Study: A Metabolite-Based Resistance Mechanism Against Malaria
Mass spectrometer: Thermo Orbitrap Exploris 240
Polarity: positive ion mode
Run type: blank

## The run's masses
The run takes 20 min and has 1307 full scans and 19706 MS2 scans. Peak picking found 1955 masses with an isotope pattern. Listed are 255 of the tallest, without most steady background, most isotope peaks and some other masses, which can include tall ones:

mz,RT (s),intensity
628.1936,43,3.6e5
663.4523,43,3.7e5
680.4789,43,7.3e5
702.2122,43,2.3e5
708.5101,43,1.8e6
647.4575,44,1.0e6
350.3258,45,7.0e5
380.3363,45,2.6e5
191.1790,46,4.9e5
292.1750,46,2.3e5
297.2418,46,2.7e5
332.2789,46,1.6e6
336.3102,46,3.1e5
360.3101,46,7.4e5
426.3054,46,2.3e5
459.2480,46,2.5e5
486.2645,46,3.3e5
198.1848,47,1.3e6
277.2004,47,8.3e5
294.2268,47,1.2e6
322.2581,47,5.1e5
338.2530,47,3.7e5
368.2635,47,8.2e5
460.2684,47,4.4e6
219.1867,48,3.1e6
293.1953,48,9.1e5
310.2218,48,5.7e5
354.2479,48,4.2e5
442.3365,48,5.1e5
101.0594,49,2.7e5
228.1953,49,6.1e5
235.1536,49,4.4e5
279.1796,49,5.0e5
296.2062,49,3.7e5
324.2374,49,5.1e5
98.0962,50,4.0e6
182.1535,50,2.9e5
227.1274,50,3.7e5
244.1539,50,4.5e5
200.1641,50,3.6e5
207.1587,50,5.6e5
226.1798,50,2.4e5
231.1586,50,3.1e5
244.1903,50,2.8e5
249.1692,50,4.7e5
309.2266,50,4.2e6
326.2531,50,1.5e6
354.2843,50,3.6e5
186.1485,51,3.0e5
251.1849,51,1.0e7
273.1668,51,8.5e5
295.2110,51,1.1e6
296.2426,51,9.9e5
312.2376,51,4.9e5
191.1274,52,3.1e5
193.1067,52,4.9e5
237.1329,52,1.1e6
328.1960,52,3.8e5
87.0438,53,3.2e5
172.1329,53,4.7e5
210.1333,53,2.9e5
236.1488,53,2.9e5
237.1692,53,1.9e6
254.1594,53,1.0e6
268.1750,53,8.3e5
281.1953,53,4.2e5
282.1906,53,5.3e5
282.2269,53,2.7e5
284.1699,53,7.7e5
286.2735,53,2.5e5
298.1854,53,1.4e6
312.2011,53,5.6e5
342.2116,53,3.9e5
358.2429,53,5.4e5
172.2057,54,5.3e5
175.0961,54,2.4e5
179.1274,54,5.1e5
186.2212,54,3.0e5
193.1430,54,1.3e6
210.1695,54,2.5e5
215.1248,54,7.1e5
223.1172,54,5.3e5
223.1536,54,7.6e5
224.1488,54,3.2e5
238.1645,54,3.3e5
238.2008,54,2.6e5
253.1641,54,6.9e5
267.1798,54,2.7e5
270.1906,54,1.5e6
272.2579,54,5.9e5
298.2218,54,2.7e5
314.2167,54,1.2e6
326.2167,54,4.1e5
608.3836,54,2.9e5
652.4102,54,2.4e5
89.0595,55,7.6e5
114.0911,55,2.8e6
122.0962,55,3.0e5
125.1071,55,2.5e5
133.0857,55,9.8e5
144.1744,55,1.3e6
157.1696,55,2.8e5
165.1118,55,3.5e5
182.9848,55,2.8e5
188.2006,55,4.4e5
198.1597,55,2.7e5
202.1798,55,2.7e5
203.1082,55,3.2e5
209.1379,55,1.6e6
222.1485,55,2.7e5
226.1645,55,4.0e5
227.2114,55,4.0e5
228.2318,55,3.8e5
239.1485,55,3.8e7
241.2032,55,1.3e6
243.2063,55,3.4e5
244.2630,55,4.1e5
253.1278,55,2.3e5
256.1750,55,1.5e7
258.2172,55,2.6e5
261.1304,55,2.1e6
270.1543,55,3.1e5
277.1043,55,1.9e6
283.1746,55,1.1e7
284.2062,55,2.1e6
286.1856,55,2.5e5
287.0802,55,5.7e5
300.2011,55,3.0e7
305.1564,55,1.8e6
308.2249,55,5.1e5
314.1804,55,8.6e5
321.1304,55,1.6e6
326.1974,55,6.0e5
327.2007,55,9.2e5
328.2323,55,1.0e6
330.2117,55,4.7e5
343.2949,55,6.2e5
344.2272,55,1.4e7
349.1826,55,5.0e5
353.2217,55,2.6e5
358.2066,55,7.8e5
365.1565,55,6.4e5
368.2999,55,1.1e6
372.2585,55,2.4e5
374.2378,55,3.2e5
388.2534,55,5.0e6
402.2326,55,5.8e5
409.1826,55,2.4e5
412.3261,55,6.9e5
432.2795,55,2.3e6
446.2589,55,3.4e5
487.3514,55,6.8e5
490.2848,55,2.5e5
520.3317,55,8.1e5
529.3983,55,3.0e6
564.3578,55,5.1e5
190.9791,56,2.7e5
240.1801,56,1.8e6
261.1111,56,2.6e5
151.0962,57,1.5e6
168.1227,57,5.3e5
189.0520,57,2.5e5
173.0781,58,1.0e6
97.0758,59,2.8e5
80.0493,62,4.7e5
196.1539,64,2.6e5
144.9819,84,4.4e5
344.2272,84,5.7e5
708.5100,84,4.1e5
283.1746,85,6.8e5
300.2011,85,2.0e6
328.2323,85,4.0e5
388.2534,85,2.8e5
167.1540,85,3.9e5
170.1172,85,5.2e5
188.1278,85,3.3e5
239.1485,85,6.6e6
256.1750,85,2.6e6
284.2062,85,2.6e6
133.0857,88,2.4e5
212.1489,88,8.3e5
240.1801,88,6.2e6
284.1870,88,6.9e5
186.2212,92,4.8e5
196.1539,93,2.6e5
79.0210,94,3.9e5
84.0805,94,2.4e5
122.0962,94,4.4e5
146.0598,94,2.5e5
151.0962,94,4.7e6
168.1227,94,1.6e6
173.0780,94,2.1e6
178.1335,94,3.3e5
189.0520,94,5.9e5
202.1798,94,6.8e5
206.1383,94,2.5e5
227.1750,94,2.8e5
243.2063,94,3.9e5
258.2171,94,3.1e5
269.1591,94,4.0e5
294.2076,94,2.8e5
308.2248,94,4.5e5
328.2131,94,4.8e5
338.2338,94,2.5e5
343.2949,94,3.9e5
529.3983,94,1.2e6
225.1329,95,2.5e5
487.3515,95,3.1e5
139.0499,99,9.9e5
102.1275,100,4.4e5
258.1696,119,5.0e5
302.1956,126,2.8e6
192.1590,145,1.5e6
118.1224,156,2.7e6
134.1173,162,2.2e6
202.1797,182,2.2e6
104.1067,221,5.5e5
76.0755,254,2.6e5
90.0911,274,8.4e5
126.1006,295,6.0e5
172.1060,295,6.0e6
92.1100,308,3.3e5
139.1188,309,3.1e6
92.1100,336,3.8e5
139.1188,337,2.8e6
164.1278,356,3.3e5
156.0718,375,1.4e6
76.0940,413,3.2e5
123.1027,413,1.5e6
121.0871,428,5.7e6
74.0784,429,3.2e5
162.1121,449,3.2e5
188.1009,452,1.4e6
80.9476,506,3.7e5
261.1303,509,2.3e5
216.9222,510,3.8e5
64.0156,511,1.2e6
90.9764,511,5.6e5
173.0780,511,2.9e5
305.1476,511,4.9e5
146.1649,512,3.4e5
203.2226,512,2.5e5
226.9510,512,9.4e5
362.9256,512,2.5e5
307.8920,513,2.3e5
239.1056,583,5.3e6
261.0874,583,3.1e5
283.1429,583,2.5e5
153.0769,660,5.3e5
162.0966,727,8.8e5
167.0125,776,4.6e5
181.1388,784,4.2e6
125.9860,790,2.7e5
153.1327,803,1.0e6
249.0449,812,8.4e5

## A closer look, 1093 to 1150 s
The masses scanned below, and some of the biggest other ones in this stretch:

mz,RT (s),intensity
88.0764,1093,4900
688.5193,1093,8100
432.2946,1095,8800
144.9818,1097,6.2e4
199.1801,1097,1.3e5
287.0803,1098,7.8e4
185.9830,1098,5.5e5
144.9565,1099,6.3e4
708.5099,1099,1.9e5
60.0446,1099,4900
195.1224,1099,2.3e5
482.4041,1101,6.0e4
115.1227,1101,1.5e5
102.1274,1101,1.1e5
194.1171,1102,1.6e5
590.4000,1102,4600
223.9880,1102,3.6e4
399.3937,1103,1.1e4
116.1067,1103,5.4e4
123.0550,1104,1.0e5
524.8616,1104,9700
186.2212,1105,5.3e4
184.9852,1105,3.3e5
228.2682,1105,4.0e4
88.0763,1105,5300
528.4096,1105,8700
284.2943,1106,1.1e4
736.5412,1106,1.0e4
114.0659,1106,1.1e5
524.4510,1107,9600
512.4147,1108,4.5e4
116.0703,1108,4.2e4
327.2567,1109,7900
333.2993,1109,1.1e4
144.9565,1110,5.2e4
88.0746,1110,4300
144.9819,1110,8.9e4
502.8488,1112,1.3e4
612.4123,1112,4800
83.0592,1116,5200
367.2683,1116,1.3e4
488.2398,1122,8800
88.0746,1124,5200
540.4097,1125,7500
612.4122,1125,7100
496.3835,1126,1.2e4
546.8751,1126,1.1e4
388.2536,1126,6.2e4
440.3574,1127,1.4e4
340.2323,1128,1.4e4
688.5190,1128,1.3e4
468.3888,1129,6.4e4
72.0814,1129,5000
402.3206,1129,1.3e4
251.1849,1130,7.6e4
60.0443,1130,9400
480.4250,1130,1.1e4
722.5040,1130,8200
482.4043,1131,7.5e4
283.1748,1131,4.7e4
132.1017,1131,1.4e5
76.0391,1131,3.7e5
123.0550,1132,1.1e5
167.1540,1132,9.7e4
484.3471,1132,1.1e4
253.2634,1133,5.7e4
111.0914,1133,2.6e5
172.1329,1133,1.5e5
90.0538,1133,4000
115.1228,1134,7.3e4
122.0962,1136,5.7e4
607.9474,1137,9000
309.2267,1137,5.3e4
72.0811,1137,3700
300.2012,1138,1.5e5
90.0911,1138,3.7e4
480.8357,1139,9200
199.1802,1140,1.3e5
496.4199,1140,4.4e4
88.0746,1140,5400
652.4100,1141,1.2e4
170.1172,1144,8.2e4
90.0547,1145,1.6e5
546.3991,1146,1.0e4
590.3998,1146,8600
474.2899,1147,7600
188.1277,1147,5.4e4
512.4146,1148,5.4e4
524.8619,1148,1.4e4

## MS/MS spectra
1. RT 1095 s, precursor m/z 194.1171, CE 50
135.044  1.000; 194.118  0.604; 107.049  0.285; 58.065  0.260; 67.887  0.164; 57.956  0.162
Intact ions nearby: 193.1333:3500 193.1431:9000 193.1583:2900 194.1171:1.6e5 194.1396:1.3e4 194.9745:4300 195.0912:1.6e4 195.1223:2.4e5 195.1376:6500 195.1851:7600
Precursor loses C3H9N to 135.044.

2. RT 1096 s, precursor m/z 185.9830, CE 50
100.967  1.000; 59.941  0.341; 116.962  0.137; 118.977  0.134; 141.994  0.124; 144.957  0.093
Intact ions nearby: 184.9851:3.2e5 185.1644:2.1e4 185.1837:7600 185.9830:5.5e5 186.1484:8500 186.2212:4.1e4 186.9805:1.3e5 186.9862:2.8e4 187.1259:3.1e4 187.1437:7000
Reads as inorganic or metal-containing ion. Estimated probability 0.80.

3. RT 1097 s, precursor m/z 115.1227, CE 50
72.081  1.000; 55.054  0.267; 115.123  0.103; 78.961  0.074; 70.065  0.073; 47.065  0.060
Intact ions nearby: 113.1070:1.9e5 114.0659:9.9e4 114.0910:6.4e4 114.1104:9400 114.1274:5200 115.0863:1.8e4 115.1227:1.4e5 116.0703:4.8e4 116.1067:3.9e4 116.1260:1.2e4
Likely formula C6H14N2 ([M+H]+, ion C6H15N2+). Estimated probability 0.73.
Chance of each structure for C6H14N2 [M+H]+: 0.05 2,4,5-trimethylimidazolidine, CC1NC(C)C(C)N1; 0.04 2-methyl-1,3-diazepane, CC1NCCCCN1; 0.04 N'-ethenylbutane-1,4-diamine, C=CNCCCCN; 0.03 2-(aziridin-1-yl)-2-methylpropan-1-amine, CC(C)(CN)N1CC1; 0.84 none of these
Annotated peaks: 115.123 C6H15N2+ (precursor); 72.081 C4H10N+ loss of C2H5N; 70.065 C4H8N+ loss of C2H7N; 55.054 C4H7+ loss of C2H8N2

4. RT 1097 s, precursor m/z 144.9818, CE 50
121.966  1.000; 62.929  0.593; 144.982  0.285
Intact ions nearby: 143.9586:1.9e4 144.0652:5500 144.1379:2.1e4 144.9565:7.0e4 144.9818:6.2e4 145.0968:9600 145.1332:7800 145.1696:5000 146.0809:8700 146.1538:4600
Reads as inorganic or metal-containing ion. Estimated probability 0.80. The spectrum may be mixed.

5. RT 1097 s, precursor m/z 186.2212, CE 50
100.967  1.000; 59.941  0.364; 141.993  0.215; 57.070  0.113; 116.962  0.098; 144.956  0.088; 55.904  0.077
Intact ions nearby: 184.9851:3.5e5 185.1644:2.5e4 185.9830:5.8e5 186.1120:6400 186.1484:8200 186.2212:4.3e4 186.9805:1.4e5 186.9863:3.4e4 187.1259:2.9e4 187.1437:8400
Best ion formula, uncertain: C12H28N+. Much of the strong signal is not assigned to this ion. The spectrum may be mixed.

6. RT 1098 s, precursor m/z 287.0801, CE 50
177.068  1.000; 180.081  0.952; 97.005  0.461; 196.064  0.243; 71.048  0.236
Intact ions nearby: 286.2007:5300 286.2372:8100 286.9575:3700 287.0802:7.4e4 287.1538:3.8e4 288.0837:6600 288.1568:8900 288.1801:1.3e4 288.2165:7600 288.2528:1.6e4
[M+H]+ of C9H20O6P2; best candidate, uncertain: CCC1(COP(C)(=O)OC)COP(C)(=O)OC1. A better scan would help confirm this. Estimated probability 0.66.
Chance of each structure for C9H20O6P2 [M+H]+: 0.66 CCC1(COP(C)(=O)OC)COP(C)(=O)OC1; 0.34 none of these
Annotated peaks: 177.068 C7H14O3P+; 97.005 CH6O3P+; 71.048 C4H7O+

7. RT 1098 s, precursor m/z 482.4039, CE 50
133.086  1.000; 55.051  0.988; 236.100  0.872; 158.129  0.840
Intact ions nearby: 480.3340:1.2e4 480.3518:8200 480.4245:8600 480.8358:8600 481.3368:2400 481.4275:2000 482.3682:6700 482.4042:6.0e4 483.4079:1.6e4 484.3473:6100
Best ion formula, uncertain: C25H56NO7+. A better scan would help confirm this. Much of the strong signal is not assigned to this ion.

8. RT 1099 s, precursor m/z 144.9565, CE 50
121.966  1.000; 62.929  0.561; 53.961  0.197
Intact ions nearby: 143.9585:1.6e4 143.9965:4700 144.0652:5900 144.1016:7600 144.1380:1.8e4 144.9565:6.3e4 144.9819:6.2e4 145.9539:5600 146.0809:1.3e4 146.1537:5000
Reads as inorganic or metal-containing ion. A better scan would help confirm this. Estimated probability 0.78. The spectrum may be mixed.

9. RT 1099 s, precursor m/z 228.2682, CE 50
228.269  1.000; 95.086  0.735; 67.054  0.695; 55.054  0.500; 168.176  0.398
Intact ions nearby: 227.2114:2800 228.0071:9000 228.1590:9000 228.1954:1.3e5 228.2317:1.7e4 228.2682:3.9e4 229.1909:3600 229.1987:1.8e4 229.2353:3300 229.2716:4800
Best ion formula, uncertain: C15H34N+. The spectrum may be mixed.

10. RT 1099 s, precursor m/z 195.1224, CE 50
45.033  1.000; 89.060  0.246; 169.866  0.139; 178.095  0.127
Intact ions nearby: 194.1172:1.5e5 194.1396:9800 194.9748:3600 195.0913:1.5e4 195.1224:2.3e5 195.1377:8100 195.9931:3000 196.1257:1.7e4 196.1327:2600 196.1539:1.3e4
Likely formula C8H18O5 ([M+H]+, ion C8H19O5+). Estimated probability 0.79.
Annotated peaks: 89.060 C4H9O2+; 45.033 C2H5O+

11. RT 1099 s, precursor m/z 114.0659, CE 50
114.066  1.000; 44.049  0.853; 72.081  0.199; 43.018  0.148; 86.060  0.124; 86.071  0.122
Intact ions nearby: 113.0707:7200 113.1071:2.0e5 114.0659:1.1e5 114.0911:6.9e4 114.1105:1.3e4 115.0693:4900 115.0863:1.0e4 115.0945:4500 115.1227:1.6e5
[M+H]+ of C4H7N3O, probably Creatinine, CN1CC(=O)NC1=N. Estimated probability 0.87. Class: Carboxylic acids and derivatives.
Chance of each structure for C4H7N3O [M+H]+: 0.87 Creatinine, CN1CC(=O)NC1=N; 0.13 none of these
Annotated peaks: 114.066 C4H8N3O+ (precursor); 86.071 C3H8N3+ loss of CO; 44.049 C2H6N+ loss of C2H2N2O; 43.018 C2H3O+ loss of C2H5N3

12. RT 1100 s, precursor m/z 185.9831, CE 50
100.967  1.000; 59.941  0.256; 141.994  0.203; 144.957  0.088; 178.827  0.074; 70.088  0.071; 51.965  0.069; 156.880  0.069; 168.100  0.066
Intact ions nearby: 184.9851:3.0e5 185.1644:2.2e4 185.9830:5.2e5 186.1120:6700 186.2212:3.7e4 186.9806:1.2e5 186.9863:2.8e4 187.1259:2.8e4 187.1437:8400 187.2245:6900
Reads as inorganic or metal-containing ion. Estimated probability 0.80.

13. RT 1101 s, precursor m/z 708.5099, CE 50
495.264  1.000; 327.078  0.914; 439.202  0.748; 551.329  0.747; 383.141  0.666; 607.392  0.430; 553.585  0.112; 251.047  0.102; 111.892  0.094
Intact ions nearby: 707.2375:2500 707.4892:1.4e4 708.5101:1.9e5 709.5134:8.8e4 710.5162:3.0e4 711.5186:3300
Ranked ion formulas (unconfirmed): C44H71NO4P+, score 0.29.

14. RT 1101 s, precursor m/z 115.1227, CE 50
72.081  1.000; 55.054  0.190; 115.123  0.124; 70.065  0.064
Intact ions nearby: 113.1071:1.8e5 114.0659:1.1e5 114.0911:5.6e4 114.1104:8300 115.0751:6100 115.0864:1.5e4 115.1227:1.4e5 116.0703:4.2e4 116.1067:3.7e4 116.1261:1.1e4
Likely formula C6H14N2 ([M+H]+, ion C6H15N2+). Estimated probability 0.74.
Chance of each structure for C6H14N2 [M+H]+: 0.05 2,4,5-trimethylimidazolidine, CC1NC(C)C(C)N1; 0.04 2-methyl-1,3-diazepane, CC1NCCCCN1; 0.04 N'-ethenylbutane-1,4-diamine, C=CNCCCCN; 0.03 2-(aziridin-1-yl)-2-methylpropan-1-amine, CC(C)(CN)N1CC1; 0.84 none of these
Annotated peaks: 115.123 C6H15N2+ (precursor); 72.081 C4H10N+ loss of C2H5N; 70.065 C4H8N+ loss of C2H7N; 55.054 C4H7+ loss of C2H8N2

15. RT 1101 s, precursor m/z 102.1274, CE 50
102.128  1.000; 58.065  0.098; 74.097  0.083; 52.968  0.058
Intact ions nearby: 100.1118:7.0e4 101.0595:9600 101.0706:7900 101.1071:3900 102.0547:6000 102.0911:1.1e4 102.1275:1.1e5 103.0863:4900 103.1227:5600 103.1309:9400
Likely formula C6H15N ([M+H]+, ion C6H16N+). Estimated probability 0.73. Class: Organonitrogen compounds.
Chance of each structure for C6H15N [M+H]+: 0.30 Triethylamine, CCN(CC)CC; 0.17 hexylamine, CCCCCCN; 0.05 methanidyl(pentan-2-yl)azanium, [CH2-][NH2+]C(C)CCC; 0.48 none of these
Annotated peaks: 102.128 C6H16N+ (precursor); 74.097 C4H12N+ loss of C2H4; 58.065 C3H8N+ loss of C3H8

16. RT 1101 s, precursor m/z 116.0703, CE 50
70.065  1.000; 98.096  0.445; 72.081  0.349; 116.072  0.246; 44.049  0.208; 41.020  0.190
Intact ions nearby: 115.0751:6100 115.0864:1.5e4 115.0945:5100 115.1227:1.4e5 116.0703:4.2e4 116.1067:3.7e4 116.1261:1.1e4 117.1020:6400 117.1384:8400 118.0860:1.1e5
Likely formula C5H9NO2 ([M+H]+, ion C5H10NO2+). Estimated probability 0.83. The spectrum may be mixed.
Chance of each structure for C5H9NO2 [M+H]+: 0.32 Proline, O=C(O)C1CCCN1; 0.04 3-amino-4-methyloxolan-2-one, CC1COC(=O)C1N; 0.03 3-amino-4,4-dimethyloxetan-2-one, CC1(C)OC(=O)C1N; 0.61 none of these
Annotated peaks: 116.072 C5H10NO2+ (precursor); 72.081 C4H10N+ loss of CO2; 70.065 C4H8N+ loss of CH2O2; 44.049 C2H6N+ loss of C3H4O2

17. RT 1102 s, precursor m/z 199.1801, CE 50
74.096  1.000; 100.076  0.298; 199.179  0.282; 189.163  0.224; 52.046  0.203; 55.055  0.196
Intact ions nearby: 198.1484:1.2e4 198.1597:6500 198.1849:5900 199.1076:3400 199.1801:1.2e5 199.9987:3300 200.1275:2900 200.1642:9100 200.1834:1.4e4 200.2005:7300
Likely formula C11H22N2O ([M+H]+, ion C11H23N2O+). Estimated probability 0.78.
Chance of each structure for C11H22N2O [M+H]+: 0.34 3-cyclohexyl-1,1-diethylurea, CCN(CC)C(=O)NC1CCCCC1; 0.66 none of these
Annotated peaks: 199.179 C11H23N2O+ (precursor); 100.076 C5H10NO+ loss of C6H13N; 74.096 C4H12N+; 55.055 C4H7+

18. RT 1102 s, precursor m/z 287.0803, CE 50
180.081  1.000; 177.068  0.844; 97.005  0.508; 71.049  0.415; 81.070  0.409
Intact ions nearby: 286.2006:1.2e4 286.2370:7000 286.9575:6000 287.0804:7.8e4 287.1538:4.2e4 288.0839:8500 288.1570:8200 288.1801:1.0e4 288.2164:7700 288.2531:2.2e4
Likely formula C9H20O6P2 ([M+H]+, ion C9H21O6P2+). Estimated probability 0.73.
Chance of each structure for C9H20O6P2 [M+H]+: 0.31 CCC1(COP(C)(=O)OC)COP(C)(=O)OC1; 0.69 none of these
Annotated peaks: 177.068 C7H14O3P+; 97.005 CH6O3P+; 81.070 C6H9+; 71.049 C4H7O+

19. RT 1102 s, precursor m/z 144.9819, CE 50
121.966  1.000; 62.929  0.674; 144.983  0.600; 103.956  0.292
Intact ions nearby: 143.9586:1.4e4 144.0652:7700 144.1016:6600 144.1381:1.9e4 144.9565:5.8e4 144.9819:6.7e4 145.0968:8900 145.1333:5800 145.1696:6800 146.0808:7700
Reads as inorganic or metal-containing ion. A better scan would help confirm this. Estimated probability 0.78. The spectrum may be mixed.

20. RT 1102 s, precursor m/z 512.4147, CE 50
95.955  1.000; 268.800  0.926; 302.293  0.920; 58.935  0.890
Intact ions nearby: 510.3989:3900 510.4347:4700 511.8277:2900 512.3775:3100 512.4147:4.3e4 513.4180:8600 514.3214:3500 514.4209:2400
Best ion formula, uncertain: C26H58NO8+. A better scan would help confirm this. Much of the strong signal is not assigned to this ion.

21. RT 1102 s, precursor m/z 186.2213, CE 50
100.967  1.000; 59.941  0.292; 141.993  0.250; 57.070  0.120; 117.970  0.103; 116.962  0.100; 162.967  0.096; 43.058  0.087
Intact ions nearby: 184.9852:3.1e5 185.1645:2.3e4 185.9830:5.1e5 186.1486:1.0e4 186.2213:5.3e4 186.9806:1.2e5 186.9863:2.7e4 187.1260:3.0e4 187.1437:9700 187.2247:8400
Best ion formula, uncertain: C12H28N+. Much of the strong signal is not assigned to this ion. The spectrum may be mixed.

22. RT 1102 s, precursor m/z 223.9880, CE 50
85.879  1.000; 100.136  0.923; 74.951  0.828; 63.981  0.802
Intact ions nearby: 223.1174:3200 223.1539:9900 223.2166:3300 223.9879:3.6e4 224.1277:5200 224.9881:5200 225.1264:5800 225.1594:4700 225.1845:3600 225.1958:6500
Reads as inorganic or metal-containing ion. Estimated probability 0.65.

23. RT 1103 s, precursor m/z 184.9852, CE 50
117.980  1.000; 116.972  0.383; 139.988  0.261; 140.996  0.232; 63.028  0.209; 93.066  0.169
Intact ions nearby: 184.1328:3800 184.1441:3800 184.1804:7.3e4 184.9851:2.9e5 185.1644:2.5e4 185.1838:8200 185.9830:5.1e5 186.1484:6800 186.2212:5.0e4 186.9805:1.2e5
Reads as inorganic or metal-containing ion. Estimated probability 0.80.

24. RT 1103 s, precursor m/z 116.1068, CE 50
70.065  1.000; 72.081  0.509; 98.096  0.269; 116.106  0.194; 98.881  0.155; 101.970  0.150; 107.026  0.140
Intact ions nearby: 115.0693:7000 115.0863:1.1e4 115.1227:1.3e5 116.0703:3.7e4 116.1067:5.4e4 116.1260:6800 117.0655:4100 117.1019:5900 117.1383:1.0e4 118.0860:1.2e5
The ion is C6H14NO+. A better scan would help confirm this. Estimated probability 0.98.
Annotated peaks: 116.106 C6H14NO+ (precursor); 98.096 C6H12N+ loss of H2O; 72.081 C4H10N+ loss of C2H4O; 70.065 C4H8N+ loss of C2H6O

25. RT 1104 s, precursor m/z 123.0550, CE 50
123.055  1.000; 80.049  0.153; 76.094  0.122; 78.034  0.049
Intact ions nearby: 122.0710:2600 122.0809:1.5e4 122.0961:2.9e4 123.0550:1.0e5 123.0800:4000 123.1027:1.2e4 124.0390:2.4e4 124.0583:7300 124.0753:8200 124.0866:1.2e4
Likely formula C6H6N2O ([M+H]+, ion C6H7N2O+). Estimated probability 0.73.
Chance of each structure for C6H6N2O [M+H]+: 0.32 Nicotinamide, NC(=O)c1cccnc1; 0.04 4,5-dihydro-1H-pyrrolo[3,4-b]pyrrol-6-one, O=C1NCc2cc[nH]c21; 0.64 none of these
Annotated peaks: 123.055 C6H7N2O+ (precursor); 80.049 C5H6N+ loss of HNCO; 78.034 C5H4N+ loss of CH3NO

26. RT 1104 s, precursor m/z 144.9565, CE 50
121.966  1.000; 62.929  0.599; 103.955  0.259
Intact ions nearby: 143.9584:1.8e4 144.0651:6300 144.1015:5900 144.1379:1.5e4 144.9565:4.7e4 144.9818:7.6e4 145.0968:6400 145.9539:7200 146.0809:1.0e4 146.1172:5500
Reads as inorganic or metal-containing ion. Estimated probability 0.80. The spectrum may be mixed.

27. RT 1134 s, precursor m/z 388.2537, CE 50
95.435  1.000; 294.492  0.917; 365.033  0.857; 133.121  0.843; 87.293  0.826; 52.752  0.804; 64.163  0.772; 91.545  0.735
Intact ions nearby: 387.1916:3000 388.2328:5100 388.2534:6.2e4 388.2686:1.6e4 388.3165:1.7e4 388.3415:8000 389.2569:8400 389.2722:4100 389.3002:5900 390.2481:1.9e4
Best ion formula, uncertain: C16H38NO9+. A better scan would help confirm this. Much of the strong signal is not assigned to this ion.

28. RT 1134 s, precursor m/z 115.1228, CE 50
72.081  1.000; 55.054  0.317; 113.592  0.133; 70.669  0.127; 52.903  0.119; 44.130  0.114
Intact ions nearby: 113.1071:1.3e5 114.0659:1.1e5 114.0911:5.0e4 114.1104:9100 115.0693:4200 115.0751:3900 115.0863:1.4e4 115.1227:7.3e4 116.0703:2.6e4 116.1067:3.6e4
Likely formula C6H14N2 ([M+H]+, ion C6H15N2+). Estimated probability 0.76.
Annotated peaks: 72.081 C4H10N+ loss of C2H5N; 55.054 C4H7+ loss of C2H8N2

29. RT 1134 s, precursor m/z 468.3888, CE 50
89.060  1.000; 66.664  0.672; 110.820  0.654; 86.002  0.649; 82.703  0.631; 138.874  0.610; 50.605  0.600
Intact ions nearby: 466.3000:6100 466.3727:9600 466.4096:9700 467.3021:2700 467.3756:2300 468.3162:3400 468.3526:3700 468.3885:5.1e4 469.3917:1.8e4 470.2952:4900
The ion is C24H54NO7+. A better scan would help confirm this. Much of the strong signal is not assigned to this ion.

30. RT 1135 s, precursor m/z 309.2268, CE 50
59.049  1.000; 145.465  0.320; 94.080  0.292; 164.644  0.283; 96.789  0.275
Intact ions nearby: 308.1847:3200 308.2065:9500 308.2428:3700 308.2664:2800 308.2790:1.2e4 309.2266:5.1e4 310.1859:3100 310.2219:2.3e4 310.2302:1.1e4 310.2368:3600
The ion is C15H33O6+. A better scan would help confirm this. Much of the strong signal is not assigned to this ion.

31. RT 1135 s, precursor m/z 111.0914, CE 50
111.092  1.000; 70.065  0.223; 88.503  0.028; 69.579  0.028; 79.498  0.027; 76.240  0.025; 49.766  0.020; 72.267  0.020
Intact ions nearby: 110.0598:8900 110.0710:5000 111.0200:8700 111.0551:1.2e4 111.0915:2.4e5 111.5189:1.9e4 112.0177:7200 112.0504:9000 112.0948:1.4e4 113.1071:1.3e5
The ion is C6H11N2+. A better scan would help confirm this. Estimated probability 0.97.
Annotated peaks: 111.092 C6H11N2+ (precursor); 70.065 C4H8N+ loss of C2H3N

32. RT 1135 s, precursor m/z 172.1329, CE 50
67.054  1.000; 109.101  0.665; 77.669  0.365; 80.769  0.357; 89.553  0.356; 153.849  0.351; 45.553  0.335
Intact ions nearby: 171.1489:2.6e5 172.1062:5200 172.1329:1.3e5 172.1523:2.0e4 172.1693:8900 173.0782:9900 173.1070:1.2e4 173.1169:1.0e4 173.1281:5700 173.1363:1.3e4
The ion is C9H18NO2+. Much of the strong signal is not assigned to this ion.

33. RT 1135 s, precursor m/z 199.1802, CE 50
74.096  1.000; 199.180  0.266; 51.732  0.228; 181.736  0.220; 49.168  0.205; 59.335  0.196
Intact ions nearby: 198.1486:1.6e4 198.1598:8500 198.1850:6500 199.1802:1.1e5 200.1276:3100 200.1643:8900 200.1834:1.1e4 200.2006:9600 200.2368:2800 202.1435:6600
Likely formula C11H22N2O ([M+H]+, ion C11H23N2O+). A better scan would help confirm this. Estimated probability 0.80.
Chance of each structure for C11H22N2O [M+H]+: 0.34 3-cyclohexyl-1,1-diethylurea, CCN(CC)C(=O)NC1CCCCC1; 0.66 none of these
Annotated peaks: 199.180 C11H23N2O+ (precursor); 74.096 C4H12N+

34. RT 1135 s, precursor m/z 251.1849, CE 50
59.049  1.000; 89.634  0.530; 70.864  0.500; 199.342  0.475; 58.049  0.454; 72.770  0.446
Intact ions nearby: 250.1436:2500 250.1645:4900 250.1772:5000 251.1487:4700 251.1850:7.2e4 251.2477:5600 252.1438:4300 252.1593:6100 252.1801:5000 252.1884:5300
The ion is C12H27O5+. A better scan would help confirm this. Much of the strong signal is not assigned to this ion.

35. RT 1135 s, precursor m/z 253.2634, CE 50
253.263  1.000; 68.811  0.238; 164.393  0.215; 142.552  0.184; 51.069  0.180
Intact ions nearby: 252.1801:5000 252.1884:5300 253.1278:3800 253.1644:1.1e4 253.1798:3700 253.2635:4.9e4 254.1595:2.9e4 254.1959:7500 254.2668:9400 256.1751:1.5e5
Best ion formula, uncertain: C16H33N2+. A better scan would help confirm this.

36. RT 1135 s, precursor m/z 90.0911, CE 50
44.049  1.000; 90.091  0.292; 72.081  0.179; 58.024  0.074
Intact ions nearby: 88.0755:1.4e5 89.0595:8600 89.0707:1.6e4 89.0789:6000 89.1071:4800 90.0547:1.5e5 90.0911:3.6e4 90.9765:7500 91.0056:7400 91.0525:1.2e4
Likely formula C4H11NO ([M+H]+, ion C4H12NO+). Estimated probability 0.81. The spectrum may be mixed.
Chance of each structure for C4H11NO [M+H]+: 0.30 Dimethylethanolamine, CN(C)CCO; 0.07 2-(ethylamino)ethanol, CCNCCO; 0.63 none of these
Annotated peaks: 90.091 C4H12NO+ (precursor); 72.081 C4H10N+ loss of H2O; 44.049 C2H6N+ loss of C2H6O

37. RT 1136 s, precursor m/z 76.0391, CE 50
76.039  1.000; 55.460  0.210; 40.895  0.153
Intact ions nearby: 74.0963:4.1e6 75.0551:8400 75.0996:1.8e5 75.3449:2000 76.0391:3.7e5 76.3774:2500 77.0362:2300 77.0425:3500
Best ion formula, uncertain: C2H6NO2+. A better scan would help confirm this.

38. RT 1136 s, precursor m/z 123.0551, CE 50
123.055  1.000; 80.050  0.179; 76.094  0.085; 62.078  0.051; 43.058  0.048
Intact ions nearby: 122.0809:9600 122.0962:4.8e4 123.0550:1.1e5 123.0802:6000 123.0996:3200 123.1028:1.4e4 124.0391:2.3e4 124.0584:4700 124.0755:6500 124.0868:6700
Likely formula C6H6N2O ([M+H]+, ion C6H7N2O+).

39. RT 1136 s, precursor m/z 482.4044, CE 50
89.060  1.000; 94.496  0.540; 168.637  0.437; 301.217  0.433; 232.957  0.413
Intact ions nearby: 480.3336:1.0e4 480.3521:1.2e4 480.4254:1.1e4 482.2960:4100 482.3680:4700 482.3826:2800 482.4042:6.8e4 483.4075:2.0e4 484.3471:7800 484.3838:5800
Best ion formula, uncertain: C25H56NO7+. A better scan would help confirm this. Much of the strong signal is not assigned to this ion.

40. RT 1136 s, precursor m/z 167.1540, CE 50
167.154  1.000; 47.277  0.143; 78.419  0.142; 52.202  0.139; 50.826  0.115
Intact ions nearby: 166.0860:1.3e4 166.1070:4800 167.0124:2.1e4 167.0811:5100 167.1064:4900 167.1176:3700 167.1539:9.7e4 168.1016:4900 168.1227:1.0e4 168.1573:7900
Best ion formula, uncertain: C10H19N2+. A better scan would help confirm this.

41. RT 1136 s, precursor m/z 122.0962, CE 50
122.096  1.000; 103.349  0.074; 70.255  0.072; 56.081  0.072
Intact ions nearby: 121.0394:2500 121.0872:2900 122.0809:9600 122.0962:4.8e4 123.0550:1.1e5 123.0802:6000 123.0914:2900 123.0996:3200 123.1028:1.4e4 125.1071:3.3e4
The ion is C8H12N+. A better scan would help confirm this.

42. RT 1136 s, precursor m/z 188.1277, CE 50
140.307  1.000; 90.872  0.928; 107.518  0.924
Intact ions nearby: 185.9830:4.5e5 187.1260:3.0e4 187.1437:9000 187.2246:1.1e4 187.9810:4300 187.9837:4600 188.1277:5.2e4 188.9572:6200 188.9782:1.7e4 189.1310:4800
Best ion formula, uncertain: C9H18NO3+. A better scan would help confirm this. Much of the strong signal is not assigned to this ion.

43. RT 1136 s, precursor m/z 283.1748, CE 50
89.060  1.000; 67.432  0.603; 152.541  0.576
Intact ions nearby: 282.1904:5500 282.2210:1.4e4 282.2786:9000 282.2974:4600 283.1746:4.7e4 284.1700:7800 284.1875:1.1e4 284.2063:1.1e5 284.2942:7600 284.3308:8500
The ion is C12H27O7+. A better scan would help confirm this. Much of the strong signal is not assigned to this ion.

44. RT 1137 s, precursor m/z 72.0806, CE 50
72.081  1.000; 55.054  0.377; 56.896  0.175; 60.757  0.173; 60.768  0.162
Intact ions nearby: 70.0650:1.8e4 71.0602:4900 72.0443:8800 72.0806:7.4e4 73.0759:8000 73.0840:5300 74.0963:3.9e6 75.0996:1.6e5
The ion is C4H10N+. A better scan would help confirm this.

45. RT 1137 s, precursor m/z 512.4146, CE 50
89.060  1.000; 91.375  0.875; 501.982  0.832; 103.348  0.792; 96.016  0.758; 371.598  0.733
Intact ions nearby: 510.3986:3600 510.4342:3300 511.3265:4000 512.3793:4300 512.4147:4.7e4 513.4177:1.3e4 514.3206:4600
The ion is C26H58NO8+. A better scan would help confirm this. Much of the strong signal is not assigned to this ion.

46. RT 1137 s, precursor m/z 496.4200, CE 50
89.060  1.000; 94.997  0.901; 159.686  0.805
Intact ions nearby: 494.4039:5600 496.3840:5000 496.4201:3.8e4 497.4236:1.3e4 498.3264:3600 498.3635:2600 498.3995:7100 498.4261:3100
Likely formula C26H54O7 ([M+NH4]+, ion C26H58NO7+). Estimated probability 0.92. Class: Organooxygen compounds. A better scan would help confirm this.
Chance of each structure for C26H54O7 [M+NH4]+: 0.42 3,6,9,12,15,18-Hexaoxadotriacontan-1-ol, CCCCCCCCCCCCCCOCCOCCOCCOCCOCCOCCO; 0.58 none of these

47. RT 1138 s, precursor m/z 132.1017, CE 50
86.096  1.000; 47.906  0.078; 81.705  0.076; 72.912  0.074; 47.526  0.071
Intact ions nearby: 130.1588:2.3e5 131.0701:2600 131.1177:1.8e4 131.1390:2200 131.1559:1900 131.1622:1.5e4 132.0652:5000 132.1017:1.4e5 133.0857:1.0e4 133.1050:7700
Likely formula C6H13NO2 ([M+H]+, ion C6H14NO2+). Estimated probability 0.82.
Chance of each structure for C6H13NO2 [M+H]+: 0.26 Isoleucine, CCC(C)C(N)C(=O)O; 0.04 Leucine, CC(C)CC(N)C(=O)O; 0.70 none of these
Annotated peaks: 86.096 C5H12N+ loss of CH2O2

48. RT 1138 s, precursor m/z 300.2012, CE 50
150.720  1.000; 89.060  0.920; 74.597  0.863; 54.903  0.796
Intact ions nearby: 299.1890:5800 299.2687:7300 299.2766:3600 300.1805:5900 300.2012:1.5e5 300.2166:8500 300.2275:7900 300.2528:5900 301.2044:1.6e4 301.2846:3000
The ion is C12H30NO7+. Another ion of the same compound would help confirm this. Much of the strong signal is not assigned to this ion.

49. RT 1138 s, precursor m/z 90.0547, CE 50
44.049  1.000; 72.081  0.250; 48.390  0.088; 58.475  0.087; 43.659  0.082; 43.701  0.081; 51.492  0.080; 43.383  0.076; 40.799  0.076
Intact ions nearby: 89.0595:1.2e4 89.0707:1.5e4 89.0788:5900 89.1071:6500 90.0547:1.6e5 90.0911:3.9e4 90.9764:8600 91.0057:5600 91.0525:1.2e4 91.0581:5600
[M+H]+ of C3H7NO2; best candidate, uncertain: Alanine, CC(N)C(=O)O. Estimated probability 0.51.
Chance of each structure for C3H7NO2 [M+H]+: 0.51 Alanine, CC(N)C(=O)O; 0.13 Sarcosine, CNCC(=O)O; 0.36 none of these
Annotated peaks: 44.049 C2H6N+ loss of CH2O2

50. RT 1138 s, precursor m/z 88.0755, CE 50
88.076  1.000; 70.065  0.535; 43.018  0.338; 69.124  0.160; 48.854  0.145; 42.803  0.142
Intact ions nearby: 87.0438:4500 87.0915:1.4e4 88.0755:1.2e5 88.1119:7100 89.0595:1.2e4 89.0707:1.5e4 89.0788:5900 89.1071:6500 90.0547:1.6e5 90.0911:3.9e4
Likely formula C4H9NO ([M+H]+, ion C4H10NO+). Estimated probability 0.88.
Chance of each structure for C4H9NO [M+H]+: 0.24 Dimethylacetamide, CC(=O)N(C)C; 0.07 3-aminobutan-2-one, CC(=O)C(C)N; 0.04 pyrrolidin-3-ol, OC1CCNC1; 0.03 2-(1-Aziridinyl)ethanol, OCCN1CC1; 0.62 none of these
Annotated peaks: 88.076 C4H10NO+ (precursor); 70.065 C4H8N+ loss of H2O; 43.018 C2H3O+ loss of C2H7N

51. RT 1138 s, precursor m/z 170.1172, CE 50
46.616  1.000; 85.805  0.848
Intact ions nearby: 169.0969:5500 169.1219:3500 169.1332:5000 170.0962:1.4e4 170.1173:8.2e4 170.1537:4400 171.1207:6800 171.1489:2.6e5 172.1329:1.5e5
The ion is C9H16NO2+. A better scan would help confirm this. Much of the strong signal is not assigned to this ion.

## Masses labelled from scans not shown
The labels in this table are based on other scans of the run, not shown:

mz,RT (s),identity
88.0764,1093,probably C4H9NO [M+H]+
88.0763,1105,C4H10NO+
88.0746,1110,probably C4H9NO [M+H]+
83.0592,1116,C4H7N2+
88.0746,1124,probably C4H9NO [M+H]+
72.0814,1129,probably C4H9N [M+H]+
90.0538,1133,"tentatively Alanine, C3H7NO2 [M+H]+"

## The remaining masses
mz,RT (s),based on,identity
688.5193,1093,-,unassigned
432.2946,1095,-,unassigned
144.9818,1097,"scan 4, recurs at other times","probably an inorganic or metal-containing ion (perhaps background, or a peak's tail)"
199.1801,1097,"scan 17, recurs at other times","probably C11H22N2O [M+H]+ (perhaps background, or a peak's tail)"
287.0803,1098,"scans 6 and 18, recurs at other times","tentatively CCC1(COP(C)(=O)OC)COP(C)(=O)OC1, C9H20O6P2 [M+H]+, usually a lab contaminant (perhaps background, or a peak's tail)"
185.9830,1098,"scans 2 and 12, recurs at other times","probably an inorganic or metal-containing ion (perhaps background, or a peak's tail)"
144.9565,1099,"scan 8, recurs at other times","probably an inorganic or metal-containing ion (perhaps background, or a peak's tail)"
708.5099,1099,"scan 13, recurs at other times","unassigned (perhaps background, or a peak's tail)"
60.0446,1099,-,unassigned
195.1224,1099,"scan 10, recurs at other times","probably C8H18O5 [M+H]+ (perhaps background, or a peak's tail)"
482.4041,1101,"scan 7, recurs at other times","tentatively C25H56NO7+ (the spectrum may be mixed) (perhaps background, or a peak's tail)"
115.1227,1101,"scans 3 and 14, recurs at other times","probably C6H14N2 [M+H]+ (perhaps background, or a peak's tail)"
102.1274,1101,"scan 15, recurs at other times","probably C6H15N [M+H]+ (perhaps background, or a peak's tail)"
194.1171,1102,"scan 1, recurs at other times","unassigned (perhaps background, or a peak's tail)"
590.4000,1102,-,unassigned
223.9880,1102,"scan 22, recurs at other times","probably an inorganic or metal-containing ion (perhaps background, or a peak's tail)"
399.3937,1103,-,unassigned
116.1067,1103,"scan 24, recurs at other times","probably C6H14NO+ (perhaps background, or a peak's tail)"
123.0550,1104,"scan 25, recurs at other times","probably C6H6N2O [M+H]+ (perhaps background, or a peak's tail)"
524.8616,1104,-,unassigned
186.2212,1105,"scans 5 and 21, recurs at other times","tentatively C12H28N+ (the spectrum may be mixed) (perhaps background, or a peak's tail)"
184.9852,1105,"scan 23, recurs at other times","probably an inorganic or metal-containing ion (perhaps background, or a peak's tail)"
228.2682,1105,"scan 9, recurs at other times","tentatively C15H34N+ (the spectrum may be mixed) (perhaps background, or a peak's tail)"
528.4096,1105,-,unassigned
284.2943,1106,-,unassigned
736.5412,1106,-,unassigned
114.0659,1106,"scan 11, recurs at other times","likely Creatinine, C4H7N3O [M+H]+ (perhaps background, or a peak's tail)"
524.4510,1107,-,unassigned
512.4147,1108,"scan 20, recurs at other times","tentatively C26H58NO8+ (the spectrum may be mixed) (perhaps background, or a peak's tail)"
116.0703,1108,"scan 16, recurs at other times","probably C5H9NO2 [M+H]+ (the spectrum may be mixed) (perhaps background, or a peak's tail)"
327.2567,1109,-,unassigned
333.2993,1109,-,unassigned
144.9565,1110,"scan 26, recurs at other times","probably an inorganic or metal-containing ion (perhaps background, or a peak's tail)"
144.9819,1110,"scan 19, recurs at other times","probably an inorganic or metal-containing ion (perhaps background, or a peak's tail)"
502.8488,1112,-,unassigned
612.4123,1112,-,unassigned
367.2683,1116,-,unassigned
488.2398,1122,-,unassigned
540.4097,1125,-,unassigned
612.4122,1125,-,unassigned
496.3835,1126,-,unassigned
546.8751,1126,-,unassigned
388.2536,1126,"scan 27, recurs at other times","tentatively C16H38NO9+ (the spectrum may be mixed) (perhaps background, or a peak's tail)"
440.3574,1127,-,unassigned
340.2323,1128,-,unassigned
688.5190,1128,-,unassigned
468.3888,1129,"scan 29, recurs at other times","probably C24H54NO7+ (the spectrum may be mixed) (perhaps background, or a peak's tail)"
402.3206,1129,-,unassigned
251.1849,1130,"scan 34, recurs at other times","probably C12H27O5+ (the spectrum may be mixed) (perhaps background, or a peak's tail)"
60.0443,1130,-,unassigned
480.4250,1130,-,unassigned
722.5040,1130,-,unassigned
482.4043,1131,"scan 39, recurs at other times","tentatively C25H56NO7+ (the spectrum may be mixed) (perhaps background, or a peak's tail)"
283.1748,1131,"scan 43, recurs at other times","probably C12H27O7+ (the spectrum may be mixed) (perhaps background, or a peak's tail)"
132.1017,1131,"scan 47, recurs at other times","probably C6H13NO2 [M+H]+ (perhaps background, or a peak's tail)"
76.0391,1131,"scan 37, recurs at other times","tentatively C2H6NO2+ (perhaps background, or a peak's tail)"
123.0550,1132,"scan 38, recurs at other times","probably C6H6N2O [M+H]+ (perhaps background, or a peak's tail)"
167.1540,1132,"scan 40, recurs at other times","tentatively C10H19N2+ (perhaps background, or a peak's tail)"
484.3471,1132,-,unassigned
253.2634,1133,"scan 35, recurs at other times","tentatively C16H33N2+ (perhaps background, or a peak's tail)"
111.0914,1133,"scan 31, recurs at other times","probably C6H11N2+ (perhaps background, or a peak's tail)"
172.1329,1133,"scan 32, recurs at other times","probably C9H18NO2+ (the spectrum may be mixed) (perhaps background, or a peak's tail)"
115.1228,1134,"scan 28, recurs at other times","probably C6H14N2 [M+H]+ (perhaps background, or a peak's tail)"
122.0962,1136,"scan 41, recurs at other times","probably C8H12N+ (perhaps background, or a peak's tail)"
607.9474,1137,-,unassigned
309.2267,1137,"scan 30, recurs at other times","probably C15H33O6+ (the spectrum may be mixed) (perhaps background, or a peak's tail)"
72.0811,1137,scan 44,probably C4H10N+
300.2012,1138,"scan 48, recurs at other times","probably C12H30NO7+ (the spectrum may be mixed) (perhaps background, or a peak's tail)"
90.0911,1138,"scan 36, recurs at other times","probably C4H11NO [M+H]+ (the spectrum may be mixed) (perhaps background, or a peak's tail)"
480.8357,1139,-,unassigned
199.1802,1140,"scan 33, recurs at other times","probably C11H22N2O [M+H]+ (perhaps background, or a peak's tail)"
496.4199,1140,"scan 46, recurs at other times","probably C26H54O7 [M+NH4]+ (perhaps background, or a peak's tail)"
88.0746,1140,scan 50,probably C4H9NO [M+H]+
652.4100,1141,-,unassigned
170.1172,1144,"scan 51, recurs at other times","probably C9H16NO2+ (the spectrum may be mixed) (perhaps background, or a peak's tail)"
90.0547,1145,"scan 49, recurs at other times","tentatively Alanine, C3H7NO2 [M+H]+ (perhaps background, or a peak's tail)"
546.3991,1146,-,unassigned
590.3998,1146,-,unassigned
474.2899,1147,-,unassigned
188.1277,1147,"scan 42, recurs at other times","tentatively C9H18NO3+ (the spectrum may be mixed) (perhaps background, or a peak's tail)"
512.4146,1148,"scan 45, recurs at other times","probably C26H58NO8+ (the spectrum may be mixed) (perhaps background, or a peak's tail)"
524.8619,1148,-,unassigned